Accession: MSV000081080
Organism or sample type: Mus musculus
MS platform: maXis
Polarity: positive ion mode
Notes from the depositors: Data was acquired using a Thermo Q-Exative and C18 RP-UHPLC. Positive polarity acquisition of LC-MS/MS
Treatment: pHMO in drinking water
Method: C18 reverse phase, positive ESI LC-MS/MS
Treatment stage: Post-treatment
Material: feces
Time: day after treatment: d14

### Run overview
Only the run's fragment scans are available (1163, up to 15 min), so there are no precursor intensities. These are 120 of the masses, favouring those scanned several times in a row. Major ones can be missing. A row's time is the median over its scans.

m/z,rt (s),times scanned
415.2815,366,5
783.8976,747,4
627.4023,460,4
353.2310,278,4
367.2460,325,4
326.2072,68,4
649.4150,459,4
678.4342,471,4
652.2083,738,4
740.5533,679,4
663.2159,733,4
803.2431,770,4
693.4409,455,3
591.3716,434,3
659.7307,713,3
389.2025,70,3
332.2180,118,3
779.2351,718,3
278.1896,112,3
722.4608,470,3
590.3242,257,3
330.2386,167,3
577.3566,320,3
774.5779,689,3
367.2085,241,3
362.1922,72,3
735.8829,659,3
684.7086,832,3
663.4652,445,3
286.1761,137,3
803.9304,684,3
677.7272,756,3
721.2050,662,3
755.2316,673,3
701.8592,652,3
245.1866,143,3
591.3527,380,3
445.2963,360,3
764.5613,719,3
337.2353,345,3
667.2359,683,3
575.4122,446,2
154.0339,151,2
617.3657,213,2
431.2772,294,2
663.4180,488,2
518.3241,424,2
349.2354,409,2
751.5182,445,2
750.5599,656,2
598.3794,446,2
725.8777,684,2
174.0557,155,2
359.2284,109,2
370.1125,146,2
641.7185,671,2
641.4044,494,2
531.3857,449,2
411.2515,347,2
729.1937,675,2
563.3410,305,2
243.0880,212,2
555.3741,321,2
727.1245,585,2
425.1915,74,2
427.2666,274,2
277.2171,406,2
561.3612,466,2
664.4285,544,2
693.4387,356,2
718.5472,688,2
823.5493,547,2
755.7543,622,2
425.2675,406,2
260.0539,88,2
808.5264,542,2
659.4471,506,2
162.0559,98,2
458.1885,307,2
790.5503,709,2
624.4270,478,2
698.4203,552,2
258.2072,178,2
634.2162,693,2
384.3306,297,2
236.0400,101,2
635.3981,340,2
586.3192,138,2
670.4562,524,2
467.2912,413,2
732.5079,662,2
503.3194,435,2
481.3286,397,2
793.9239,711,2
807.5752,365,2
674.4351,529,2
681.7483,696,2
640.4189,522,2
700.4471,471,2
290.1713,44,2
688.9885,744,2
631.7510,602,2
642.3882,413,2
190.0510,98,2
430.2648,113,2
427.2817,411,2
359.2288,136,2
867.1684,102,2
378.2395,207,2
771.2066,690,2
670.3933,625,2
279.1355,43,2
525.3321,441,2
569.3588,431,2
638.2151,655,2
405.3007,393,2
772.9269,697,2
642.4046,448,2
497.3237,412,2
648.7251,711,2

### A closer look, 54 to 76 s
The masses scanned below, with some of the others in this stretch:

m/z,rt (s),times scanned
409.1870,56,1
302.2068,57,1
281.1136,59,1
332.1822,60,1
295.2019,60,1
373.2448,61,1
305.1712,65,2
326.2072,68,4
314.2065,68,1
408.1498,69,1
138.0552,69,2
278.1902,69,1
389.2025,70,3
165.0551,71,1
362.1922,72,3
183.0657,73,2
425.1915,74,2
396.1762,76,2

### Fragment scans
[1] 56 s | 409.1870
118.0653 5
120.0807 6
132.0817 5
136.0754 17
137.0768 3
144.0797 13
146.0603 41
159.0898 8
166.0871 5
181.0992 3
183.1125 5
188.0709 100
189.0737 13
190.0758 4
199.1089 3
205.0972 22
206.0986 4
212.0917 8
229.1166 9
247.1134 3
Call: The ion is C22H25N4O4+.
Peak formulas, by exact mass: 229.1166: C10H17N2O4+ | 212.0917: C10H14NO4+ | 205.0972: C11H13N2O2+ | 188.0709: C11H10NO2+ | 183.1125: C9H15N2O2+ | 166.0871: C9H12NO2+ | 146.0603: C9H8NO+ | 144.0797: C10H10N+ | 136.0754: C8H10NO+ | 132.0817: C9H10N+ | 120.0807: C8H10N+ | 118.0653: C8H8N+

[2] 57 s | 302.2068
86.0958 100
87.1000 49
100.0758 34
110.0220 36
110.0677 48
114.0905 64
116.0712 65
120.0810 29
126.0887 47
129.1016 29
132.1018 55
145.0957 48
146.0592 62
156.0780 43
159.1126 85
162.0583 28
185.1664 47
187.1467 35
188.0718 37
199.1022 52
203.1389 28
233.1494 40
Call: Tentative composition C14H28N3O4+. The call may need more than this one scan.

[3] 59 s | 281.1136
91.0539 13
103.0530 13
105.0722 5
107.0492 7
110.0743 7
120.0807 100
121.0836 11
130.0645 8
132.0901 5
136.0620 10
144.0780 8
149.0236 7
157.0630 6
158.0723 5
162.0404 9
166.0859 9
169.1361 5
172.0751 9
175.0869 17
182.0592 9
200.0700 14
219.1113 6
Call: Asp-Phe, NC(CC(=O)O)C(=O)NC(Cc1ccccc1)C(=O)O or a close isomer (C13H16N2O5, [M+H]+). Likely class: Carboxylic acids and derivatives.
Peak formulas, by exact mass: 219.1113: C12H15N2O2+ loss of CH2O3 | 200.0700: C12H10NO2+ | 182.0592: C12H8NO+ | 175.0869: C10H11N2O+ | 172.0751: C11H10NO+ | 166.0859: C9H12NO2+ | 162.0404: C5H8NO5+ | 149.0236: C8H5O3+ | 130.0645: C9H8N+ | 120.0807: C8H10N+ | 107.0492: C7H7O+ | 103.0530: C8H7+ | 91.0539: C7H7+

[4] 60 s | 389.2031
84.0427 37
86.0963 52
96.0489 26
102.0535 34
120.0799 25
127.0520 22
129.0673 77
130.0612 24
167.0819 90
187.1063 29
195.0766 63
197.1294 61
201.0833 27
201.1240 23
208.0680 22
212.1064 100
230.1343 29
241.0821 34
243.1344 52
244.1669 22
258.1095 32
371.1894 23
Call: Tentative composition C16H29N4O7+.
Chance of each structure for C16H28N4O7 [M+H]+: Glu-Gln-Ile, CCC(C)C(NC(=O)C(CCC(N)=O)NC(=O)C(N)CCC(=O)O)C(=O)O, p=14% | Glu-Gln-Leu, CC(C)CC(NC(=O)C(CCC(N)=O)NC(=O)C(N)CCC(=O)O)C(=O)O, p=8% | Gln-Glu-Ile, CCC(C)C(NC(=O)C(CCC(=O)O)NC(=O)C(N)CCC(N)=O)C(=O)O, p=5% | something else, p=73%
Peak formulas, by exact mass: 371.1894: C16H27N4O6+ loss of H2O | 258.1095: C10H16N3O5+ | 243.1344: C11H19N2O4+ | 241.0821: C10H13N2O5+ | 212.1064: C14H14NO+ | 201.1240: C9H17N2O3+ | 197.1294: C10H17N2O2+ | 195.0766: C9H11N2O3+ | 187.1063: C8H15N2O3+ | 167.0819: C8H11N2O2+ | 130.0612: C4H8N3O2+ | 120.0799: C8H10N+ | 86.0963: C5H12N+

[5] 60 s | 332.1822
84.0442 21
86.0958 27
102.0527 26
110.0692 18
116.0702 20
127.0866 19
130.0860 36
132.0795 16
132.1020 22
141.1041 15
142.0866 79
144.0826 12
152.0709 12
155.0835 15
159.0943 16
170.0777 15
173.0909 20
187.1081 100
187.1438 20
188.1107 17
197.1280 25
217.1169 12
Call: Ion C14H26N3O6+, likely [M+H]+ of C14H25N3O6; structure open.
Chance of each structure for C14H25N3O6 [M+H]+: Glu-Ala-Ile, CCC(C)C(NC(=O)C(C)NC(=O)C(N)CCC(=O)O)C(=O)O, p=8% | Glu-Ala-Leu, CC(C)CC(NC(=O)C(C)NC(=O)C(N)CCC(=O)O)C(=O)O, p=3% | something else, p=89%
Peak formulas, by exact mass: 217.1169: C9H17N2O4+ | 197.1280: C10H17N2O2+ | 187.1438: C9H19N2O2+ | 187.1081: C8H15N2O3+ | 173.0909: C7H13N2O3+ | 170.0777: C3H12N3O5+ | 152.0709: C8H10NO2+ | 142.0866: C7H12NO2+ | 132.1020: C6H14NO2+ | 132.0795: C9H10N+ | 130.0860: C6H12NO2+ | 127.0866: C6H11N2O+ | 116.0702: C5H10NO2+ | 86.0958: C5H12N+ | 84.0442: C4H6NO+

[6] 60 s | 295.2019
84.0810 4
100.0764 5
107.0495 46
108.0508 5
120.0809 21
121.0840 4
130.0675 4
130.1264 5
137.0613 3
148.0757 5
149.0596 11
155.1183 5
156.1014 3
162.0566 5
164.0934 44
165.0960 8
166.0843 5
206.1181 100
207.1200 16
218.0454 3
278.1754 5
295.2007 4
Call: Ion C16H27N2O3+, likely [M+H]+ of C16H26N2O3; structure open. A better scan would help confirm this.
Peak formulas, by exact mass: 295.2007: C16H27N2O3+ precursor | 278.1754: C16H24NO3+ loss of NH3 | 206.1181: C12H16NO2+ loss of C4H11NO | 155.1183: C8H15N2O+ | 149.0596: C9H9O2+ | 148.0757: C9H10NO+ | 120.0809: C8H10N+ | 107.0495: C7H7O+ | 100.0764: C5H10NO+

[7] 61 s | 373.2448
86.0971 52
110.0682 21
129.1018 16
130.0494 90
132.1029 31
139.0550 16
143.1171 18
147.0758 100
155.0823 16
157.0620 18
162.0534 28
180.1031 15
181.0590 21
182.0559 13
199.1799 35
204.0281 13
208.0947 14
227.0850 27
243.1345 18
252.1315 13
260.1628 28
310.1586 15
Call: Tentative composition C17H33N4O5+.
Chance of each structure for C17H32N4O5 [M+H]+: Ile-Ile-Gln, CCC(C)C(N)C(=O)NC(C(=O)NC(CCC(N)=O)C(=O)O)C(C)CC, p=27% | Ile-Leu-Gln, CCC(C)C(N)C(=O)NC(CC(C)C)C(=O)NC(CCC(N)=O)C(=O)O, p=9% | Leu-Leu-Gln, CC(C)CC(N)C(=O)NC(CC(C)C)C(=O)NC(CCC(N)=O)C(=O)O, p=7% | Leu-Ile-Gln, CCC(C)C(NC(=O)C(N)CC(C)C)C(=O)NC(CCC(N)=O)C(=O)O, p=5% | something else, p=52%
Peak formulas, by exact mass: 243.1345: C11H19N2O4+ | 204.0281: C10H6NO4+ | 199.1799: C11H23N2O+ | 182.0559: C7H8N3O3+ | 180.1031: C10H14NO2+ | 157.0620: C6H9N2O3+ | 155.0823: C7H11N2O2+ | 147.0758: C5H11N2O3+ | 143.1171: C7H15N2O+ | 139.0550: C11H7+ | 132.1029: C6H14NO2+ | 130.0494: C5H8NO3+ | 129.1018: C6H13N2O+ | 86.0971: C5H12N+

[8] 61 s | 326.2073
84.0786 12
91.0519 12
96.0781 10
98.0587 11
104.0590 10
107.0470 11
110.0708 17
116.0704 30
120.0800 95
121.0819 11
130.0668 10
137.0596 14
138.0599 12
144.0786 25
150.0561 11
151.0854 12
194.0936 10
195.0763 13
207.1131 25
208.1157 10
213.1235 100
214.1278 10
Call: Ranked ion formulas (unconfirmed): C16H28N3O4+, score 0.37. Fragments with one fitting formula: 116.0704 C5H10NO2+.

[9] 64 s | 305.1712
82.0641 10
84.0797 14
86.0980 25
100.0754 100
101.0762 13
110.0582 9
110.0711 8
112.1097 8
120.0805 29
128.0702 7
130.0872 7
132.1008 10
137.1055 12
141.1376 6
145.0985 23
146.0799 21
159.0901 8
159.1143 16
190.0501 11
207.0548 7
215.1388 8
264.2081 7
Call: Ion C13H25N2O6+, likely [M+H]+ of C13H24N2O6; structure open. A better scan would help confirm this.
Peak formulas, by exact mass: 215.1388: C10H19N2O3+ loss of C3H6O3 | 146.0799: C6H12NO3+ | 141.1376: C8H17N2+ | 132.1008: C6H14NO2+ | 130.0872: C6H12NO2+ | 128.0702: C6H10NO2+ | 120.0805: C8H10N+ | 100.0754: C5H10NO+ | 84.0797: C5H10N+ | 82.0641: C5H8N+

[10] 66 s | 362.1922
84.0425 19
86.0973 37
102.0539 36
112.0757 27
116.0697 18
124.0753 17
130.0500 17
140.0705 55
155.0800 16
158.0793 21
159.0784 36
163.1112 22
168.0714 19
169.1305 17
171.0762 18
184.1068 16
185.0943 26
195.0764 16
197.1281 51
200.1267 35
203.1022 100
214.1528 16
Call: Ranked ion formulas (unconfirmed): C15H28N3O7+, score 0.17. Fragments with one fitting formula: 130.0500 C5H8NO3+, 116.0697 C5H10NO2+, 102.0539 C4H8NO2+, 86.0973 C5H12N+.

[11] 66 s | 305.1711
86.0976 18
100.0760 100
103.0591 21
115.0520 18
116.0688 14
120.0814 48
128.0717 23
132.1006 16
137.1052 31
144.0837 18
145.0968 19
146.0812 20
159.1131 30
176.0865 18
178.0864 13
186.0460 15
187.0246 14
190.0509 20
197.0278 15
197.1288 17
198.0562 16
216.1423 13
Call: Ion C13H25N2O6+, likely [M+H]+ of C13H24N2O6; structure open. A better scan would help confirm this.
Peak formulas, by exact mass: 197.1288: C10H17N2O2+ | 178.0864: C10H12NO2+ | 159.1131: C7H15N2O2+ | 146.0812: C6H12NO3+ | 145.0968: C6H13N2O2+ | 132.1006: C6H14NO2+ | 128.0717: C6H10NO2+ | 120.0814: C8H10N+ | 100.0760: C5H10NO+ | 86.0976: C5H12N+

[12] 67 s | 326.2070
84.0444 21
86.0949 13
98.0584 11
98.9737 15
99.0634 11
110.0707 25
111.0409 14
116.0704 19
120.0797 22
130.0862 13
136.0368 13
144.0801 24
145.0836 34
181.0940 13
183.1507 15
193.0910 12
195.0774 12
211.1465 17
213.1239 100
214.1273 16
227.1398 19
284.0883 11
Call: Tentative composition C16H28N3O4+.
Chance of each structure for C16H27N3O4 [M+H]+: Ile-Pro-Pro, CCC(C)C(N)C(=O)N1CCCC1C(=O)N1CCCC1C(=O)O, p=22% | Leu-Pro-Pro, CC(C)CC(N)C(=O)N1CCCC1C(=O)N1CCCC1C(=O)O, p=12% | something else, p=66%
Peak formulas, by exact mass: 227.1398: C11H19N2O3+ loss of C5H9NO | 213.1239: C10H17N2O3+ | 195.0774: C9H11N2O3+ | 144.0801: C10H10N+ | 130.0862: C6H12NO2+ | 120.0797: C8H10N+ | 116.0704: C5H10NO2+ | 110.0707: C5H8N3+ | 84.0444: C4H6NO+

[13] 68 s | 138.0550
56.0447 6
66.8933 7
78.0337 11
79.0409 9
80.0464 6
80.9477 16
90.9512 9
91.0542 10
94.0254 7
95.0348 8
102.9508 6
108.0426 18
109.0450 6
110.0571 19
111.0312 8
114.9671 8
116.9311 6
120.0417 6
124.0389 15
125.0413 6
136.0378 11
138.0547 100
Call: The ion is C7H8NO2+.

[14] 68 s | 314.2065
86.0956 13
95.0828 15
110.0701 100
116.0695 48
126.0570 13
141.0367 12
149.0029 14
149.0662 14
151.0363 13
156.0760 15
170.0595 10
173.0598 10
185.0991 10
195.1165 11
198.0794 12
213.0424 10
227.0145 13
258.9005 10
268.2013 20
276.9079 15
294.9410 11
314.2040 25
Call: Tentative composition C15H28N3O4+. The call may need more than this one scan.
Peak formulas, by exact mass: 314.2040: C15H28N3O4+ precursor | 268.2013: C14H26N3O2+ loss of CH2O2 | 170.0595: C11H8NO+ | 156.0760: C6H10N3O2+ | 116.0695: C5H10NO2+ | 110.0701: C5H8N3+ | 86.0956: C5H12N+

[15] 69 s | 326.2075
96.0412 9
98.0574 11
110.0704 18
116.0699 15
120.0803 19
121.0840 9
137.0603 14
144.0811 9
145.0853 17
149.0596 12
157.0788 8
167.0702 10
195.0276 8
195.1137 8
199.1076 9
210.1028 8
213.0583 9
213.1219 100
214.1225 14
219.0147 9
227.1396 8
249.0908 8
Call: Tentative composition C16H28N3O4+.
Chance of each structure for C16H27N3O4 [M+H]+: Ile-Pro-Pro, CCC(C)C(N)C(=O)N1CCCC1C(=O)N1CCCC1C(=O)O, p=22% | Leu-Pro-Pro, CC(C)CC(N)C(=O)N1CCCC1C(=O)N1CCCC1C(=O)O, p=9% | something else, p=69%
Peak formulas, by exact mass: 227.1396: C11H19N2O3+ loss of C5H9NO | 213.1219: C10H17N2O3+ | 210.1028: C13H12N3+ | 199.1076: C9H15N2O3+ | 195.1137: C10H15N2O2+ | 167.0702: C9H11O3+ | 149.0596: C9H9O2+ | 145.0853: C7H13O3+ | 144.0811: C10H10N+ | 137.0603: C8H9O2+ | 120.0803: C8H10N+ | 116.0699: C5H10NO2+ | 110.0704: C5H8N3+

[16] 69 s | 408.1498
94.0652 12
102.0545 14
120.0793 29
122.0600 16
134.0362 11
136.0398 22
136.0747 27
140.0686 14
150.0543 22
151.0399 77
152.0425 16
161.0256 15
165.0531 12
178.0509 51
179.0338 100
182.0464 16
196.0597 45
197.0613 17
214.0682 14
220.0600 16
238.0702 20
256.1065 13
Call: Tentative composition C16H26NO11+.
Peak formulas, by exact mass: 220.0600: C11H10NO4+ | 196.0597: C9H10NO4+ | 179.0338: C9H7O4+ | 178.0509: C9H8NO3+ | 151.0399: C8H7O3+ | 150.0543: C8H8NO2+

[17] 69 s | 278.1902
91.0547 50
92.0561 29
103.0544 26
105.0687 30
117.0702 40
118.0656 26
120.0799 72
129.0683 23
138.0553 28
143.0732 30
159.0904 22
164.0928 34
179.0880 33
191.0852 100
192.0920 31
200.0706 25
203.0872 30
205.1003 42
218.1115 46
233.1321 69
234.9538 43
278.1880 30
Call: The ion is C20H24N+. Some main peaks are unassigned, so the spectrum may be mixed.

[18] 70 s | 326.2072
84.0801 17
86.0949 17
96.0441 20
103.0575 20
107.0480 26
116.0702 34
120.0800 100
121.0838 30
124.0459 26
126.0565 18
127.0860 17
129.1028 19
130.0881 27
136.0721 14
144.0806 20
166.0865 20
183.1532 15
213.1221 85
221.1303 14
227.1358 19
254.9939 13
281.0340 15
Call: Ranked ion formulas (unconfirmed): C16H28N3O4+, score 0.15. Fragments with one fitting formula: 144.0806 C10H10N+, 116.0702 C5H10NO2+, 84.0801 C5H10N+.

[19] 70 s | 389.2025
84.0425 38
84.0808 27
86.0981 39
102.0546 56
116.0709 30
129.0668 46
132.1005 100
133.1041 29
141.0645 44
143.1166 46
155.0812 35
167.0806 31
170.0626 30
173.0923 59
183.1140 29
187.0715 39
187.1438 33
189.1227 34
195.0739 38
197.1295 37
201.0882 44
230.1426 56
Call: Fragments with one fitting formula: 116.0709 C5H10NO2+, 102.0546 C4H8NO2+, 84.0808 C5H10N+.

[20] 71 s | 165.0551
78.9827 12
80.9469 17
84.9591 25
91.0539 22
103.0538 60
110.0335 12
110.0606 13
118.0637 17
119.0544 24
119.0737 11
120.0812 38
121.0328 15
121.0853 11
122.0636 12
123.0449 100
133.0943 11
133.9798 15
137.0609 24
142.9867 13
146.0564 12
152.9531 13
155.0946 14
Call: Neutral losses: CO to 137.0609, C2H2O to 123.0449, C2H2O3 to 91.0539. Fragments with one fitting formula: 137.0609 C8H9O2+, 123.0449 C7H7O2+, 91.0539 C7H7+.

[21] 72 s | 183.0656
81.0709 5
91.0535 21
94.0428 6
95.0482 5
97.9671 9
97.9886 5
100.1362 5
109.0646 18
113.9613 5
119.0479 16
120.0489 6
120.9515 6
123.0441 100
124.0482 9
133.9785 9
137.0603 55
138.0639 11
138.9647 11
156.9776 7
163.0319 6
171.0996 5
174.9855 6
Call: Ion C9H11O4+, likely [M+H]+ of C9H10O4; structure open. A better scan would help confirm this.
Peak formulas, by exact mass: 137.0603: C8H9O2+ loss of CH2O2 | 123.0441: C7H7O2+ loss of C2H4O2 | 119.0479: C8H7O+ loss of CH2O2 + H2O | 109.0646: C7H9O+ loss of C2H2O3 | 95.0482: C6H7O+ loss of C3H4O3 | 91.0535: C7H7+ loss of C2H4O4 | 81.0709: C6H9+

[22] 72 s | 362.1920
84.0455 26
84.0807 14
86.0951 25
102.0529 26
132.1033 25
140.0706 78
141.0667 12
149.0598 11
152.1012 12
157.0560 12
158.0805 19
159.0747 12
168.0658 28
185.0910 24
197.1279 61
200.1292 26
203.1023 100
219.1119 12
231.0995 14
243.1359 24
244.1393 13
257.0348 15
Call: Ranked ion formulas (unconfirmed): C15H28N3O7+, score 0.12. Fragments with one fitting formula: 86.0951 C5H12N+, 84.0807 C5H10N+, 84.0455 C4H6NO+.

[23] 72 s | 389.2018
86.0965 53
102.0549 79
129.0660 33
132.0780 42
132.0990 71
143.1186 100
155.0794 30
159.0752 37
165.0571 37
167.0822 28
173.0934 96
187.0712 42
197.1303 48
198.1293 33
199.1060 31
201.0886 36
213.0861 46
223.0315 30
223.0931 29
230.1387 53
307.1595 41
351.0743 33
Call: Fragments with one fitting formula: 143.1186 C7H15N2O+, 102.0549 C4H8NO2+, 86.0965 C5H12N+.

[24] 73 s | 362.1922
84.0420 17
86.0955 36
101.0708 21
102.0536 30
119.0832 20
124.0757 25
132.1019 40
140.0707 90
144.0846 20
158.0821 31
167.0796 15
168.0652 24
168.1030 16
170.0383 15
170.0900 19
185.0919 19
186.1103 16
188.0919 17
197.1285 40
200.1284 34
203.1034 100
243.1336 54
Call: Ranked ion formulas (unconfirmed): C15H28N3O7+, score 0.16. Fragments with one fitting formula: 102.0536 C4H8NO2+, 101.0708 C4H9N2O+, 86.0955 C5H12N+.

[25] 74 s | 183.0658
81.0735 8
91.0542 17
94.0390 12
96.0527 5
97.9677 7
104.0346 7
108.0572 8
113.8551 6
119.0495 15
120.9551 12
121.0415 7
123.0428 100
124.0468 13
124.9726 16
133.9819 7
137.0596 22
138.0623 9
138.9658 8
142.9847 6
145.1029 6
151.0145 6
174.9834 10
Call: Ion C9H11O4+, likely [M+H]+ of C9H10O4; structure open.
Peak formulas, by exact mass: 137.0596: C8H9O2+ loss of CH2O2 | 123.0428: C7H7O2+ loss of C2H4O2 | 119.0495: C8H7O+ loss of CH2O2 + H2O | 91.0542: C7H7+ loss of C2H4O4

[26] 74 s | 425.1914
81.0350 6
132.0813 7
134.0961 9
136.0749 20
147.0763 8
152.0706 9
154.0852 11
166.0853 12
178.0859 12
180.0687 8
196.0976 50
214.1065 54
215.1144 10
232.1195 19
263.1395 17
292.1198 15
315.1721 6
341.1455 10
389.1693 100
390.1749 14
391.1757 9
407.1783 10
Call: Ion C20H29N2O8+, likely [M+H]+ of C20H28N2O8; structure open. Likely class: Carboxylic acids and derivatives.
Chance of each structure for C20H28N2O8 [M+H]+: O=C(O)C(Cc1ccccc1)NC(=O)C1CCCN1CC(=O)C(O)C(O)C(O)CO (in silico), p=18% | O=C(O)C(Cc1ccccc1)NC(=O)C1CCCN1CC1(O)OC(CO)C(O)C1O (in silico), p=6% | something else, p=76%
Peak formulas, by exact mass: 407.1783: C20H27N2O7+ loss of H2O | 389.1693: C20H25N2O6+ loss of 2 H2O | 315.1721: C18H23N2O3+ | 292.1198: C15H18NO5+ | 263.1395: C14H19N2O3+ | 232.1195: C10H18NO5+ | 214.1065: C10H16NO4+ | 196.0976: C10H14NO3+ | 178.0859: C10H12NO2+ | 166.0853: C9H12NO2+ | 154.0852: C8H12NO2+ | 152.0706: C8H10NO2+ | 147.0763: C5H11N2O3+ | 136.0749: C8H10NO+ | 134.0961: C9H12N+ | 132.0813: C9H10N+

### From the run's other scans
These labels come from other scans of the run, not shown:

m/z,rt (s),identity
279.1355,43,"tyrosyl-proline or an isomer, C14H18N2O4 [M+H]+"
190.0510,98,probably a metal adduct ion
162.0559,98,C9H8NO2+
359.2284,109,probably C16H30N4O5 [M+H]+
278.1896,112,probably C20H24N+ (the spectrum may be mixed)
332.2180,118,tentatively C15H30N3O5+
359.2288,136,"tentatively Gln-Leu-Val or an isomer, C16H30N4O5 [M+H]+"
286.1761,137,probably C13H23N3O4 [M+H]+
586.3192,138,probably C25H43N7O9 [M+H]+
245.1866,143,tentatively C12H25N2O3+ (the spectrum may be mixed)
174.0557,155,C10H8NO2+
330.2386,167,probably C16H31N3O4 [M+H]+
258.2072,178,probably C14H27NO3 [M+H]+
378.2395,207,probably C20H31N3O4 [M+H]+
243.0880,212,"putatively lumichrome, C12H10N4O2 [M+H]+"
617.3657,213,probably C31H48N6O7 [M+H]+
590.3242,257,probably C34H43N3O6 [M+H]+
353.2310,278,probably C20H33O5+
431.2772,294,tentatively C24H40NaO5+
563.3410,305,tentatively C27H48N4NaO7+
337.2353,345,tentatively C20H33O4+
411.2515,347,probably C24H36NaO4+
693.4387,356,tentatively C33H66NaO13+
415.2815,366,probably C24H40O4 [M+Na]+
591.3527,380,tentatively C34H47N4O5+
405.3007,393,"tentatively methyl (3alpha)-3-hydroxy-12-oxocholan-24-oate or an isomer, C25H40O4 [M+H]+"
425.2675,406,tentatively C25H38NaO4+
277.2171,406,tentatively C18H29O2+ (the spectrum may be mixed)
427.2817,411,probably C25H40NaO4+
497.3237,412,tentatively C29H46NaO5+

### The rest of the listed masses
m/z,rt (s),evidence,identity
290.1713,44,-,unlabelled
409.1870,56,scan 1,C22H25N4O4+
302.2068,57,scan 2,tentatively C14H28N3O4+
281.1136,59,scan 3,"Asp-Phe or an isomer, C13H16N2O5 [M+H]+"
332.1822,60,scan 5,probably C14H25N3O6 [M+H]+
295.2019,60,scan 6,probably C16H26N2O3 [M+H]+
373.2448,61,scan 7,tentatively C17H33N4O5+
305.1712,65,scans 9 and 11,probably C13H24N2O6 [M+H]+
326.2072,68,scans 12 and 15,tentatively C16H28N3O4+
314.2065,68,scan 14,tentatively C15H28N3O4+
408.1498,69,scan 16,tentatively C16H26NO11+
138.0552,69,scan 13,probably C7H8NO2+
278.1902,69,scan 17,probably C20H24N+ (the spectrum may be mixed)
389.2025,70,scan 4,tentatively C16H29N4O7+
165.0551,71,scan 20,unlabelled
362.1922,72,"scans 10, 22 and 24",unlabelled
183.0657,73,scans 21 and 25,probably C9H10O4 [M+H]+
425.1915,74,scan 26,probably C20H28N2O8 [M+H]+
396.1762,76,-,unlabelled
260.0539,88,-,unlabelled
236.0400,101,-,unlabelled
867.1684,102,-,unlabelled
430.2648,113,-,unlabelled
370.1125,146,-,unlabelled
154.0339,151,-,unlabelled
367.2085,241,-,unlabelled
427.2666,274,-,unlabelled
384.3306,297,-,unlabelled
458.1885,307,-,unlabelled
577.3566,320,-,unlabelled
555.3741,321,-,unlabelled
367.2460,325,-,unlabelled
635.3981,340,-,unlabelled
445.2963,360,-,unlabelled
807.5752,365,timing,probably [2M+Na]+ of the molecule that gives 415.2815 (C24H40O4)
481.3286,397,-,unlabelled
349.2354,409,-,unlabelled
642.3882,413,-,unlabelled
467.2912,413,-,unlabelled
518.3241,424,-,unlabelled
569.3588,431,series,"probably a PEG-type polymer or detergent, in a series 44.026 Da apart in neutral mass"
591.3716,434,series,"probably a PEG-type polymer or detergent, in a series 44.026 Da apart in neutral mass"
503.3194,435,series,"probably a PEG-type polymer or detergent, in a series 44.026 Da apart in neutral mass"
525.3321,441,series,"probably a PEG-type polymer or detergent, in a series 44.026 Da apart in neutral mass"
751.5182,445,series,"probably a PEG-type polymer or detergent, in a series 44.026 Da apart in neutral mass"
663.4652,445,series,"probably a PEG-type polymer or detergent, in a series 44.026 Da apart in neutral mass"
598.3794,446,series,"probably a PEG-type polymer or detergent, in a series 44.026 Da apart in neutral mass"
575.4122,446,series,"probably a PEG-type polymer or detergent, in a series 44.026 Da apart in neutral mass"
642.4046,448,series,"probably a PEG-type polymer or detergent, in a series 44.026 Da apart in neutral mass"
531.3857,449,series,"probably a PEG-type polymer or detergent, in a series 44.026 Da apart in neutral mass"
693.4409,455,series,"probably a PEG-type polymer or detergent, in a series 44.026 Da apart in neutral mass"
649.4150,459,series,"probably a PEG-type polymer or detergent, in a series 44.026 Da apart in neutral mass"
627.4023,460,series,"probably a PEG-type polymer or detergent, in a series 44.026 Da apart in neutral mass"
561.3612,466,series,"probably a PEG-type polymer or detergent, in a series 44.026 Da apart in neutral mass"
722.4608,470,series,"probably a PEG-type polymer or detergent, in a series 44.026 Da apart in neutral mass"
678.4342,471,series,"probably a PEG-type polymer or detergent, in a series 44.026 Da apart in neutral mass"
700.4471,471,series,"probably a PEG-type polymer or detergent, in a series 44.026 Da apart in neutral mass"
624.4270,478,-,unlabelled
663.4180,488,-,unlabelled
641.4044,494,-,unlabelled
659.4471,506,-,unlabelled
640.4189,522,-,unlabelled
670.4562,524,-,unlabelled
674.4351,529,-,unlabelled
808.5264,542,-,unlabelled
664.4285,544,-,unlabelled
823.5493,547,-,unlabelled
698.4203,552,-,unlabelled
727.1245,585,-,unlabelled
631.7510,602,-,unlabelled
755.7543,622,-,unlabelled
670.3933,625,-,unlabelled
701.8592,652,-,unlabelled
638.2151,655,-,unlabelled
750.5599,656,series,"probably a PEG-type polymer or detergent, in a series 44.026 Da apart in neutral mass"
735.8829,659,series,"probably a PEG-type polymer or detergent, in a series 44.026 Da apart in neutral mass"
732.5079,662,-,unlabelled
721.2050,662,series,"probably a PEG-type polymer or detergent, in a series 44.026 Da apart in neutral mass"
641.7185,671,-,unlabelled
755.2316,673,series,"probably a PEG-type polymer or detergent, in a series 44.026 Da apart in neutral mass"
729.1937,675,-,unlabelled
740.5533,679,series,"probably a PEG-type polymer or detergent, in a series 44.026 Da apart in neutral mass"
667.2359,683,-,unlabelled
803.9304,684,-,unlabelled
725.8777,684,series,"probably a PEG-type polymer or detergent, in a series 44.026 Da apart in neutral mass"
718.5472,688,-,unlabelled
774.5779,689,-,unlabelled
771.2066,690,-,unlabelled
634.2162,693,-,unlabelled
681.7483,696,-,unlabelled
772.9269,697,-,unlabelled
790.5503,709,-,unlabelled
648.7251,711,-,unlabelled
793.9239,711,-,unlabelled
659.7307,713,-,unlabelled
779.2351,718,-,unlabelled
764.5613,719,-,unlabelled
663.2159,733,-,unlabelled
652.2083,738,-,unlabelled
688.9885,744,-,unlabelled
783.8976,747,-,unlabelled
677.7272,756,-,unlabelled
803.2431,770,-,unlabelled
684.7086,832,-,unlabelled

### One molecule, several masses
- At 366 s, 2 masses probably come from one molecule, C24H40O4: 415.2815 [M+Na]+ and 807.5752 [2M+Na]+.